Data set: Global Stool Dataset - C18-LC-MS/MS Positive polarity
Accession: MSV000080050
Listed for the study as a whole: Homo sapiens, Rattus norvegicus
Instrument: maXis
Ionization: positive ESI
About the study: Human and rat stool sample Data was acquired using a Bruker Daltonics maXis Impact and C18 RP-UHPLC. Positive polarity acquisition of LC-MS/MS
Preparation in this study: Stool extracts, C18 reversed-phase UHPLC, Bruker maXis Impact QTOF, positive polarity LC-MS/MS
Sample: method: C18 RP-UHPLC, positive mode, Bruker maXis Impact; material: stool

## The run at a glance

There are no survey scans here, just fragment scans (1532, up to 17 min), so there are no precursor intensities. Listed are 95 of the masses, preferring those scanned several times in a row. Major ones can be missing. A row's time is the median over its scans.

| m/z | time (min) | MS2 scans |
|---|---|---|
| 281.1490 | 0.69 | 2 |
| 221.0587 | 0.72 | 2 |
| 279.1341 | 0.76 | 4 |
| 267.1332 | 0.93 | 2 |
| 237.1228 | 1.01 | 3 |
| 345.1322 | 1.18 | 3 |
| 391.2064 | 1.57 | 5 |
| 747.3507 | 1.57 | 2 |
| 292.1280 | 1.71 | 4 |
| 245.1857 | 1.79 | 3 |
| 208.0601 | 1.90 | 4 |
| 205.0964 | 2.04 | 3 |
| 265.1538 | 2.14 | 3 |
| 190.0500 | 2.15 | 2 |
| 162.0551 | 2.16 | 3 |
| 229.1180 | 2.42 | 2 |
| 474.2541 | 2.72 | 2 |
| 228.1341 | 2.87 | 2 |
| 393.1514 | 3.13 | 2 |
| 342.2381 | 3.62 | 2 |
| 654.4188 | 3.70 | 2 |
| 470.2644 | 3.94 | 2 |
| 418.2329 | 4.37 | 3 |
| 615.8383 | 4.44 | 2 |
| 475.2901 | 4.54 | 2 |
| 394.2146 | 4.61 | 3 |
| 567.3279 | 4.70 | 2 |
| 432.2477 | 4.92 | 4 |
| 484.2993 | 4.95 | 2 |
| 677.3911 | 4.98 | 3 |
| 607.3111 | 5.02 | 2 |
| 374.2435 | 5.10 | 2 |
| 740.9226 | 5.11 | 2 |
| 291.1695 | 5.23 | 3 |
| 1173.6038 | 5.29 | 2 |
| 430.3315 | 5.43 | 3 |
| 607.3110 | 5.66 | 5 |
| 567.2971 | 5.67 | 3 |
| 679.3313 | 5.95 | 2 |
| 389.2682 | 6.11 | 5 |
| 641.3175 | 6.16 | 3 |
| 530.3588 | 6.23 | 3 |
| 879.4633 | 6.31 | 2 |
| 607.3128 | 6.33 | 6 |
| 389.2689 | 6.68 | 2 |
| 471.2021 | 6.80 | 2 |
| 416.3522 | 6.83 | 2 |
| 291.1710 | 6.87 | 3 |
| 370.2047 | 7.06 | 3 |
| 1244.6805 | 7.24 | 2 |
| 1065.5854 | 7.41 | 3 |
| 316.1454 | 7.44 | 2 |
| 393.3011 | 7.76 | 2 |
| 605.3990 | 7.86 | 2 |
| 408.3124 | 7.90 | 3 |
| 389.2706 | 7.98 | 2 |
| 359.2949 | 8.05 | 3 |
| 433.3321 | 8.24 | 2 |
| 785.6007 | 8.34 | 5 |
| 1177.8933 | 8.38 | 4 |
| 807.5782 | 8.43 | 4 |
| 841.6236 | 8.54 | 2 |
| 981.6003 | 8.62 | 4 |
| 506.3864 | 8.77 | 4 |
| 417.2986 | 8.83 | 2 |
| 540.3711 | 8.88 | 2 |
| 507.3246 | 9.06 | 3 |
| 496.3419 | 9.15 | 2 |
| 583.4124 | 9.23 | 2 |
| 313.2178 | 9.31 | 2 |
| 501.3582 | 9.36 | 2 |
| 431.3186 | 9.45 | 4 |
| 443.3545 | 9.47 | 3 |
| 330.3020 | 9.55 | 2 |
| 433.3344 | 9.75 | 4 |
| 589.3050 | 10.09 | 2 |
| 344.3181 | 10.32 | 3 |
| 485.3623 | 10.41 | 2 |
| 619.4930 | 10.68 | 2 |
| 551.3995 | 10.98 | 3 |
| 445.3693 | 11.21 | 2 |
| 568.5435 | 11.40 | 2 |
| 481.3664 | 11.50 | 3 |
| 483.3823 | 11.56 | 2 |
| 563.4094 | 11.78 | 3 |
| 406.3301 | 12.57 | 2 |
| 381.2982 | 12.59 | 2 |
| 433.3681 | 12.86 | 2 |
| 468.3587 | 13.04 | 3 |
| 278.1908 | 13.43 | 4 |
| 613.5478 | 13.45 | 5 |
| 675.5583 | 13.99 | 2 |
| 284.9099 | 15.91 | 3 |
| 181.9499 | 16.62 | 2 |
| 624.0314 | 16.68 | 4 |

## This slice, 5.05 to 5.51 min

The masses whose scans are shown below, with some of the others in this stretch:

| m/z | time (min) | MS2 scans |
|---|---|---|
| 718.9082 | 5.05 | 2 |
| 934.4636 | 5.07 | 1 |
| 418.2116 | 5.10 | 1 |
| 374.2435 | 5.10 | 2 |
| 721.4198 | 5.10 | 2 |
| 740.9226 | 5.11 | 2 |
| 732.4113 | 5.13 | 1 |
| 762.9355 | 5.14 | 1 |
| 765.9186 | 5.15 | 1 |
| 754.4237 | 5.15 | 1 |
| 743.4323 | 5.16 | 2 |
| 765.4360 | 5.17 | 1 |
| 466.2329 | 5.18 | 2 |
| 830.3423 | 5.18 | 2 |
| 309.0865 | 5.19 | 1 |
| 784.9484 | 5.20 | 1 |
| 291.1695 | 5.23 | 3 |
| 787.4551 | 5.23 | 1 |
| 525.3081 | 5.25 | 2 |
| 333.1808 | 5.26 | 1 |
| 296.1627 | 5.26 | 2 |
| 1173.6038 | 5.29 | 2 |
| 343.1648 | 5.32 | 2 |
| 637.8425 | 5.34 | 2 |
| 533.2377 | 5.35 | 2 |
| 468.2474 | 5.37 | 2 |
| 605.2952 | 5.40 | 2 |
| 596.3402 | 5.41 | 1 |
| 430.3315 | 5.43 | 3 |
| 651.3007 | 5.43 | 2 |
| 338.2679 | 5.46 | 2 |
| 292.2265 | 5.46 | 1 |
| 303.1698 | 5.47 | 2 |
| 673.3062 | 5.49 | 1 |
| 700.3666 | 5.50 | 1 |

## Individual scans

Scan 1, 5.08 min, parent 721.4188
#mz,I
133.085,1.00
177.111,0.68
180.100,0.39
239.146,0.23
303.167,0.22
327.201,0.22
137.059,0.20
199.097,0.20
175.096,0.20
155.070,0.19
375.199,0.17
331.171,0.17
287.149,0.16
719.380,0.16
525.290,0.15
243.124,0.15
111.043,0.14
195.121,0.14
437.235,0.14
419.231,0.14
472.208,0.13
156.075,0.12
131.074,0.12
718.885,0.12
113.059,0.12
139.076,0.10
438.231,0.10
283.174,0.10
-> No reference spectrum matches. Formula candidates: C39H61O12+, score 0.25.

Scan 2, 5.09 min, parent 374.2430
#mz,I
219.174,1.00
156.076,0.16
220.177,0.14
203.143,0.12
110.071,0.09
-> Ion C21H32N3O3+, likely [M+H]+ of C21H31N3O3; structure open. Confidence 0.98. Likely class: Carboxylic acids and derivatives.
Peak formulas, by exact mass: 110.071 = C5H8N3+ | 156.076 = C6H10N3O2+ | 203.143 = C14H19O+ | 219.174 = C15H23O+
Candidates for C21H31N3O3 [M+H]+, with the chance of each: CC(C)(C)c1cc(CNC(Cc2cnc[nH]2)C(=O)O)cc(C(C)(C)C)c1O (in silico) (0.20) | other (0.80)

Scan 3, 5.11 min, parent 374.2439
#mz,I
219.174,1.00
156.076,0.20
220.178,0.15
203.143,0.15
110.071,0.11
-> Ion C21H32N3O3+, likely [M+H]+ of C21H31N3O3; structure open. Confidence 0.98. Likely class: Carboxylic acids and derivatives.
Peak formulas, by exact mass: 110.071 = C5H8N3+ | 156.076 = C6H10N3O2+ | 203.143 = C14H19O+ | 219.174 = C15H23O+
Candidates for C21H31N3O3 [M+H]+, with the chance of each: CC(C)(C)c1cc(CNC(Cc2cnc[nH]2)C(=O)O)cc(C(C)(C)C)c1O (in silico) (0.20) | other (0.80)

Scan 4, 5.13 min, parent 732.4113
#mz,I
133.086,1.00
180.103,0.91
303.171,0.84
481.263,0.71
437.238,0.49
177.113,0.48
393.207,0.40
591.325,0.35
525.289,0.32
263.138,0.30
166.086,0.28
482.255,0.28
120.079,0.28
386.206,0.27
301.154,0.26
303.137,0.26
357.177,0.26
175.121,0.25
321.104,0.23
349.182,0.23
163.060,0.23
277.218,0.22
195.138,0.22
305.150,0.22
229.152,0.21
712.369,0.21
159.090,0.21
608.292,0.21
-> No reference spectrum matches. Formula candidates: C43H58NO9+, score 0.11.

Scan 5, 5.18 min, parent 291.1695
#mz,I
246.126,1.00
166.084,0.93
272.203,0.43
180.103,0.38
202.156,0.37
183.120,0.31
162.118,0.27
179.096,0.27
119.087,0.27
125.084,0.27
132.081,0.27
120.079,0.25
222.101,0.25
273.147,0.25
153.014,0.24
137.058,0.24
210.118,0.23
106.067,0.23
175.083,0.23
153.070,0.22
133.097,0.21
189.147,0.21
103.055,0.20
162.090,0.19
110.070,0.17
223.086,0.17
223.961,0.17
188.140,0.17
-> Ion formula probably C16H23N2O3+. This scan alone may not settle the call.

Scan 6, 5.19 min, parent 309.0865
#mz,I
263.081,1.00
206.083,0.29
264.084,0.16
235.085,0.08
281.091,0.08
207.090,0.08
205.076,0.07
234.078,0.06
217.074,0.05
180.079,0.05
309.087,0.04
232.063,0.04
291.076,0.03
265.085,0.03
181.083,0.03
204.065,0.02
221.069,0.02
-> Likely Flazin, O=C(O)c1cc2c([nH]c3ccccc32)c(-c2ccc(CO)o2)n1 (C17H12N2O4, [M+H]+). Confidence 0.81. Likely class: Harmala alkaloids.
Peak formulas, by exact mass: 180.079 = C13H10N+ | 205.076 = C14H9N2+ | 207.090 = C14H11N2+ | 235.085 = C15H11N2O+ (loss of C2H2O3) | 263.081 = C16H11N2O2+ (loss of CH2O2) | 281.091 = C16H13N2O3+ (loss of CO) | 309.087 = C17H13N2O4+ (precursor)
Candidates for C17H12N2O4 [M+H]+, with the chance of each: Flazin, O=C(O)c1cc2c([nH]c3ccccc32)c(-c2ccc(CO)o2)n1 (0.81) | other (0.19)

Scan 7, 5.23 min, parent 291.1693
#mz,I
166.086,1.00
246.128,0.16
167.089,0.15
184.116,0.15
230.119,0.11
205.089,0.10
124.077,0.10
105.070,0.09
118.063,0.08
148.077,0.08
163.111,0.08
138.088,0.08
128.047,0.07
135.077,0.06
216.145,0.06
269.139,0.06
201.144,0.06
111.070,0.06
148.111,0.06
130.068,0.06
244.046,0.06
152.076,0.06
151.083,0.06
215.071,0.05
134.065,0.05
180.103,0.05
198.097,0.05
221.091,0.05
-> Ion formula probably C16H23N2O3+. This scan alone may not settle the call. Confidence 0.71.
Peak formulas, by exact mass: 105.070 = C8H9+ | 124.077 = C7H10NO+ | 135.077 = C4H11N2O3+ | 148.077 = C9H10NO+ | 148.111 = C10H14N+ | 163.111 = C11H15O+ | 166.086 = C9H12NO2+ | 180.103 = C10H14NO2+ | 221.091 = C11H13N2O3+ (loss of C5H10) | 230.119 = C14H16NO2+ (loss of C2H7NO)

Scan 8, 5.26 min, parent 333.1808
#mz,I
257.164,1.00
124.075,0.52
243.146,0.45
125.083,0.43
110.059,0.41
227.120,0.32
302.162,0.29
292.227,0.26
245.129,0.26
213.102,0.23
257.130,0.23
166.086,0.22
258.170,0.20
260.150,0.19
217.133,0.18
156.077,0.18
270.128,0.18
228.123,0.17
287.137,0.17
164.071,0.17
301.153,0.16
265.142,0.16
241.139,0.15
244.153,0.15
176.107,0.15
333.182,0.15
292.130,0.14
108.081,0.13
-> Ion C18H25N2O4+, likely [M+H]+ of C18H24N2O4; structure open. This scan alone may not settle the call. Confidence 0.81.
Peak formulas, by exact mass: 108.081 = C7H10N+ | 110.059 = C6H8NO+ | 124.075 = C7H10NO+ | 164.071 = C9H10NO2+ | 166.086 = C9H12NO2+ | 176.107 = C11H14NO+ | 213.102 = C13H13N2O+ | 217.133 = C13H17N2O+ | 227.120 = C14H15N2O+ | 228.123 = C11H18NO4+ | 244.153 = C12H22NO4+ (loss of C6H3N) | 245.129 = C14H17N2O2+ (loss of C4H8O2) | 257.130 = C15H17N2O2+ (loss of C3H8O2) | 257.164 = C16H21N2O+ (loss of C2H4O3) | 265.142 = C15H21O4+ (loss of C3H4N2) | 287.137 = C16H19N2O3+ (loss of C2H6O) | 301.153 = C17H21N2O3+ (loss of CH4O) | 333.182 = C18H25N2O4+ (precursor)

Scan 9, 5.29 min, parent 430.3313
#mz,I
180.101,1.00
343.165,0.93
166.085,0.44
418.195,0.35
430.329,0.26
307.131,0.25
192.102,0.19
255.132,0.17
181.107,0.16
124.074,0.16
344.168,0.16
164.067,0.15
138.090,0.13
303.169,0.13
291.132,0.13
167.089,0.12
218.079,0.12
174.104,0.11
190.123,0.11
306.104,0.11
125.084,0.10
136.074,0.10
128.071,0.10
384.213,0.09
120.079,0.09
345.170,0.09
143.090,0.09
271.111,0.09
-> The ion is C27H44NO3+. This scan alone may not settle the call. Much of the strong signal is not assigned to this ion.

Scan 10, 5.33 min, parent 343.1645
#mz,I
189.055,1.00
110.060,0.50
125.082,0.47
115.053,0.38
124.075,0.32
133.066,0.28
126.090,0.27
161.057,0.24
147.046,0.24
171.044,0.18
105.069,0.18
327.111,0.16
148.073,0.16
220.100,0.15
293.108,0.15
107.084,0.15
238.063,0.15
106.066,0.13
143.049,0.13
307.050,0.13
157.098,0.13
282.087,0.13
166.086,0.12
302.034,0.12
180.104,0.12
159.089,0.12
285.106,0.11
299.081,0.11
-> Ion formula probably C19H23N2O4+. This scan alone may not settle the call. Confidence 0.72.
Peak formulas, by exact mass: 105.069 = C8H9+ | 106.066 = C7H8N+ | 107.084 = C8H11+ | 110.060 = C6H8NO+ | 115.053 = C9H7+ | 124.075 = C7H10NO+ | 126.090 = C7H12NO+ | 133.066 = C9H9O+ | 143.049 = C10H7O+ | 157.098 = C7H13N2O2+ | 161.057 = C5H9N2O4+ | 166.086 = C9H12NO2+ | 171.044 = C11H7O2+ | 189.055 = C11H9O3+

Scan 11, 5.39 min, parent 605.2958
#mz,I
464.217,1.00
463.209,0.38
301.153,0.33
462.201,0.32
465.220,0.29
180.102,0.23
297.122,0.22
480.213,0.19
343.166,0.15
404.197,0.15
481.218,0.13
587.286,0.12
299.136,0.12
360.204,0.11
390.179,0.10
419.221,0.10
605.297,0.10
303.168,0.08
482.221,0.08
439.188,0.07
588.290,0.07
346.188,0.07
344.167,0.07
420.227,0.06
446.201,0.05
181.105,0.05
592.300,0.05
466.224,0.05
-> Ion C33H41N4O7+, likely [M+H]+ of C33H40N4O7; structure open. Confidence 0.83. Likely class: Tetrapyrroles and derivatives.
Peak formulas, by exact mass: 180.102 = C10H14NO2+ | 390.179 = C23H24N3O3+ | 404.197 = C24H26N3O3+ | 420.227 = C25H30N3O3+ | 462.201 = C26H28N3O5+ | 463.209 = C28H31O6+ | 481.218 = C28H33O7+ | 482.221 = C27H32NO7+ | 587.286 = C33H39N4O6+ (loss of H2O) | 605.297 = C33H41N4O7+ (precursor)

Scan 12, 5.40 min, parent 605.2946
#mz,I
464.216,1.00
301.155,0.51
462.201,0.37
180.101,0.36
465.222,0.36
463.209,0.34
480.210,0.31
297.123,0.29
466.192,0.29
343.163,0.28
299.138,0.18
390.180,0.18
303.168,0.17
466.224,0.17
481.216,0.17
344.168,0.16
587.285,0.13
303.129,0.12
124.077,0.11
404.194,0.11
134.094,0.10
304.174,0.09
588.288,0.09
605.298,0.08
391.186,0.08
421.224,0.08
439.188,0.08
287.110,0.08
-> Ion C33H41N4O7+, likely [M+H]+ of C33H40N4O7; structure open. Confidence 0.82. Likely class: Tetrapyrroles and derivatives.
Peak formulas, by exact mass: 124.077 = C7H10NO+ | 180.101 = C10H14NO2+ | 297.123 = C17H17N2O3+ | 301.155 = C17H21N2O3+ | 303.129 = C11H19N4O6+ | 304.174 = C14H26NO6+ | 390.180 = C23H24N3O3+ | 404.194 = C24H26N3O3+ | 463.209 = C28H31O6+ | 464.216 = C26H30N3O5+ | 466.192 = C25H28N3O6+ | 480.210 = C26H30N3O6+ | 481.216 = C30H29N2O4+ | 587.285 = C33H39N4O6+ (loss of H2O) | 605.298 = C33H41N4O7+ (precursor)

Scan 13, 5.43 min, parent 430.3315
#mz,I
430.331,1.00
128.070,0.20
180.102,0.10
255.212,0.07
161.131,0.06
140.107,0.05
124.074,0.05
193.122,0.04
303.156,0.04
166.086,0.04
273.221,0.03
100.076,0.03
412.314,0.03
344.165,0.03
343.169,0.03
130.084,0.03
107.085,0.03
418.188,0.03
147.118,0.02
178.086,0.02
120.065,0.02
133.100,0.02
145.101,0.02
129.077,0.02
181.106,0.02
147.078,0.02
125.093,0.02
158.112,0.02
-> Ion formula probably C27H44NO3+. Confidence 0.54.
Peak formulas, by exact mass: 100.076 = C5H10NO+ | 107.085 = C8H11+ | 120.065 = C4H10NO3+ | 124.074 = C7H10NO+ | 128.070 = C6H10NO2+ | 133.100 = C10H13+ | 140.107 = C8H14NO+ | 145.101 = C11H13+ | 147.118 = C11H15+ | 161.131 = C12H17+ | 166.086 = C9H12NO2+ | 178.086 = C10H12NO2+ | 180.102 = C10H14NO2+ | 193.122 = C12H17O2+ | 255.212 = C19H27+ | 273.221 = C19H29O+ | 430.331 = C27H44NO3+ (precursor)

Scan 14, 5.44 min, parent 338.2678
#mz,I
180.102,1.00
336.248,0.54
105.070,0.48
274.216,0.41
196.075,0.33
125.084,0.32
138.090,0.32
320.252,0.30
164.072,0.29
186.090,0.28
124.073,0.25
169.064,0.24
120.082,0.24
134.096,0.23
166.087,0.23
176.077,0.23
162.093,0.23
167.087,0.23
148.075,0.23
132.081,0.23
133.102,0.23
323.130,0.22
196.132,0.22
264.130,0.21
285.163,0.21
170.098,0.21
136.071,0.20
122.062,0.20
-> Ion formula probably C20H36NO3+. Confidence 0.66.
Peak formulas, by exact mass: 105.070 = C8H9+ | 120.082 = C8H10N+ | 132.081 = C9H10N+ | 133.102 = C10H13+ | 134.096 = C9H12N+ | 138.090 = C8H12NO+ | 148.075 = C9H10NO+ | 162.093 = C10H12NO+ | 164.072 = C9H10NO2+ | 166.087 = C9H12NO2+ | 167.087 = C13H11+ | 170.098 = C12H12N+ | 180.102 = C10H14NO2+ | 196.132 = C11H18NO2+ | 274.216 = C18H28NO+

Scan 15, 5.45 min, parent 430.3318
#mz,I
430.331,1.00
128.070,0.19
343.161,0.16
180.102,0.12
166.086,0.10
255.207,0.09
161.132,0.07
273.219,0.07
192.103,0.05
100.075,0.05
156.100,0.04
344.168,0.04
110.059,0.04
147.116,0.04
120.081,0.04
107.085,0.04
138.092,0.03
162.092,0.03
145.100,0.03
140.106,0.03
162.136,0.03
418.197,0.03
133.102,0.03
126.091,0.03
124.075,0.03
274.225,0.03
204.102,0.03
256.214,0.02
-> Ion formula probably C27H44NO3+. Confidence 0.59.
Peak formulas, by exact mass: 100.075 = C5H10NO+ | 107.085 = C8H11+ | 110.059 = C6H8NO+ | 120.081 = C8H10N+ | 124.075 = C7H10NO+ | 126.091 = C7H12NO+ | 128.070 = C6H10NO2+ | 133.102 = C10H13+ | 138.092 = C8H12NO+ | 140.106 = C8H14NO+ | 145.100 = C11H13+ | 147.116 = C11H15+ | 156.100 = C8H14NO2+ | 161.132 = C12H17+ | 162.092 = C10H12NO+ | 166.086 = C9H12NO2+ | 180.102 = C10H14NO2+ | 192.103 = C11H14NO2+ | 204.102 = C12H14NO2+ | 273.219 = C19H29O+ | 430.331 = C27H44NO3+ (precursor)

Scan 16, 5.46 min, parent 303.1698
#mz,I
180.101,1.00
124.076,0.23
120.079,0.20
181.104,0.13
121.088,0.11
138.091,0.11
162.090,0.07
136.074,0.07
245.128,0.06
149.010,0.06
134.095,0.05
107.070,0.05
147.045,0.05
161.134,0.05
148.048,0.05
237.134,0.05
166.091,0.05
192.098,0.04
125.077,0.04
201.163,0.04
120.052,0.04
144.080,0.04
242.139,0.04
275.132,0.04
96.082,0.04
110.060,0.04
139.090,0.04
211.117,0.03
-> Ion C17H23N2O3+, likely [M+H]+ of C17H22N2O3; structure open. This scan alone may not settle the call. Confidence 0.73.
Peak formulas, by exact mass: 107.070 = C4H11O3+ | 120.079 = C8H10N+ | 124.076 = C7H10NO+ | 136.074 = C8H10NO+ | 138.091 = C8H12NO+ | 144.080 = C10H10N+ | 147.045 = C9H7O2+ | 161.134 = C12H17+ | 162.090 = C10H12NO+ | 180.101 = C10H14NO2+ | 201.163 = C15H21+ | 245.128 = C14H17N2O2+ (loss of C3H6O)

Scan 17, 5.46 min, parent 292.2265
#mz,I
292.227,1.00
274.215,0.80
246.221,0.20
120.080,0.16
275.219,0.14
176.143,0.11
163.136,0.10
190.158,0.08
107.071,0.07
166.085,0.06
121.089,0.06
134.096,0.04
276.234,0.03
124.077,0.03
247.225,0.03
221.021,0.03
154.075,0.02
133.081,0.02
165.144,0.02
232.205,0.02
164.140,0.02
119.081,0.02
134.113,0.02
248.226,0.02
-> Ion C18H30NO2+, likely [M+H]+ of C18H29NO2; structure open. Confidence 0.96.
Peak formulas, by exact mass: 120.080 = C8H10N+ | 134.096 = C9H12N+ | 166.085 = C9H12NO2+ | 176.143 = C12H18N+ | 190.158 = C13H20N+ | 246.221 = C17H28N+ (loss of CH2O2) | 274.215 = C18H28NO+ (loss of H2O) | 292.227 = C18H30NO2+ (precursor)

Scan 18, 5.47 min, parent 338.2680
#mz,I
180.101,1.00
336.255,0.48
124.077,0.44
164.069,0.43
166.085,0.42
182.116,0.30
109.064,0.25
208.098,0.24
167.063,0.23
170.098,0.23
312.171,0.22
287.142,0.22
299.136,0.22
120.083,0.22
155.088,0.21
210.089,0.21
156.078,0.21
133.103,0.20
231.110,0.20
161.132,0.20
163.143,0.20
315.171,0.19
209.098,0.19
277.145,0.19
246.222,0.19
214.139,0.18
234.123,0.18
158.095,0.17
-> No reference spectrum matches. Formula candidates: C20H36NO3+, score 0.39.

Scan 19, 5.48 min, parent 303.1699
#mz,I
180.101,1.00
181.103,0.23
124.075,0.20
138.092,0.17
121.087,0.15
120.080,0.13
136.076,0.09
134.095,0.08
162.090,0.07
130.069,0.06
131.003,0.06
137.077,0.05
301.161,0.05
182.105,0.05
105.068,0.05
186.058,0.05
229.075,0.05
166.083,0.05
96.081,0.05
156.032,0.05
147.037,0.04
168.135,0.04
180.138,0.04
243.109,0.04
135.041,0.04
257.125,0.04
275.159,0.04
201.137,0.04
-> Ion C17H23N2O3+, likely [M+H]+ of C17H22N2O3; structure open. This scan alone may not settle the call. Confidence 0.72.
Peak formulas, by exact mass: 96.081 = C6H10N+ | 120.080 = C8H10N+ | 121.087 = C5H13O3+ | 124.075 = C7H10NO+ | 134.095 = C9H12N+ | 136.076 = C8H10NO+ | 138.092 = C8H12NO+ | 162.090 = C10H12NO+ | 180.101 = C10H14NO2+ | 180.138 = C11H18NO+

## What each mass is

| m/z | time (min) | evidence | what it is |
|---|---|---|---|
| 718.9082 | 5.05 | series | likely an ethoxylated polymer, one of a series with steps of C2H4O |
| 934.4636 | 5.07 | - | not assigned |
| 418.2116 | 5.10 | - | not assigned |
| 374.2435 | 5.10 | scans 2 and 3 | probably C21H31N3O3 [M+H]+ |
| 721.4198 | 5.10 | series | likely an ethoxylated polymer, one of a series with steps of C2H4O |
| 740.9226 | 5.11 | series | likely an ethoxylated polymer, one of a series with steps of C2H4O |
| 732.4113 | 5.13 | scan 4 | not assigned |
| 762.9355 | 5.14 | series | likely an ethoxylated polymer, one of a series with steps of C2H4O |
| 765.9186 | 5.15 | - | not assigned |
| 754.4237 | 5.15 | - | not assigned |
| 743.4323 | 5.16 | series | likely an ethoxylated polymer, one of a series with steps of C2H4O |
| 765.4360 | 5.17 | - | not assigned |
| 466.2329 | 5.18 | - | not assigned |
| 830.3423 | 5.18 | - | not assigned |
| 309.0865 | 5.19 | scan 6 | likely Flazin, C17H12N2O4 [M+H]+ |
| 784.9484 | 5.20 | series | likely an ethoxylated polymer, one of a series with steps of C2H4O |
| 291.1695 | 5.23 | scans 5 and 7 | tentatively C16H23N2O3+ |
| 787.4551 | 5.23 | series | likely an ethoxylated polymer, one of a series with steps of C2H4O |
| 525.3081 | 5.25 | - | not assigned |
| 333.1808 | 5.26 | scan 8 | probably C18H24N2O4 [M+H]+ |
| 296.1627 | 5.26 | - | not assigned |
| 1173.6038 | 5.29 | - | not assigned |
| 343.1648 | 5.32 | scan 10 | tentatively C19H23N2O4+ |
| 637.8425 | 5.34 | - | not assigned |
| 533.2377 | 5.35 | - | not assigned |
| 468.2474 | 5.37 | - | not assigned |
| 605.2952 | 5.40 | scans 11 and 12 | probably C33H40N4O7 [M+H]+ |
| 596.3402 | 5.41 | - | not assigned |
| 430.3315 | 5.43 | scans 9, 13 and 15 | probably C27H44NO3+ (the spectrum may be mixed) |
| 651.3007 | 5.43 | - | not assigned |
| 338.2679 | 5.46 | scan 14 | tentatively C20H36NO3+ |
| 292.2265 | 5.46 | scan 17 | probably C18H29NO2 [M+H]+ |
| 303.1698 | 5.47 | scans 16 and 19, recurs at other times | probably C17H22N2O3 [M+H]+ (perhaps background, or a peak's tail) |
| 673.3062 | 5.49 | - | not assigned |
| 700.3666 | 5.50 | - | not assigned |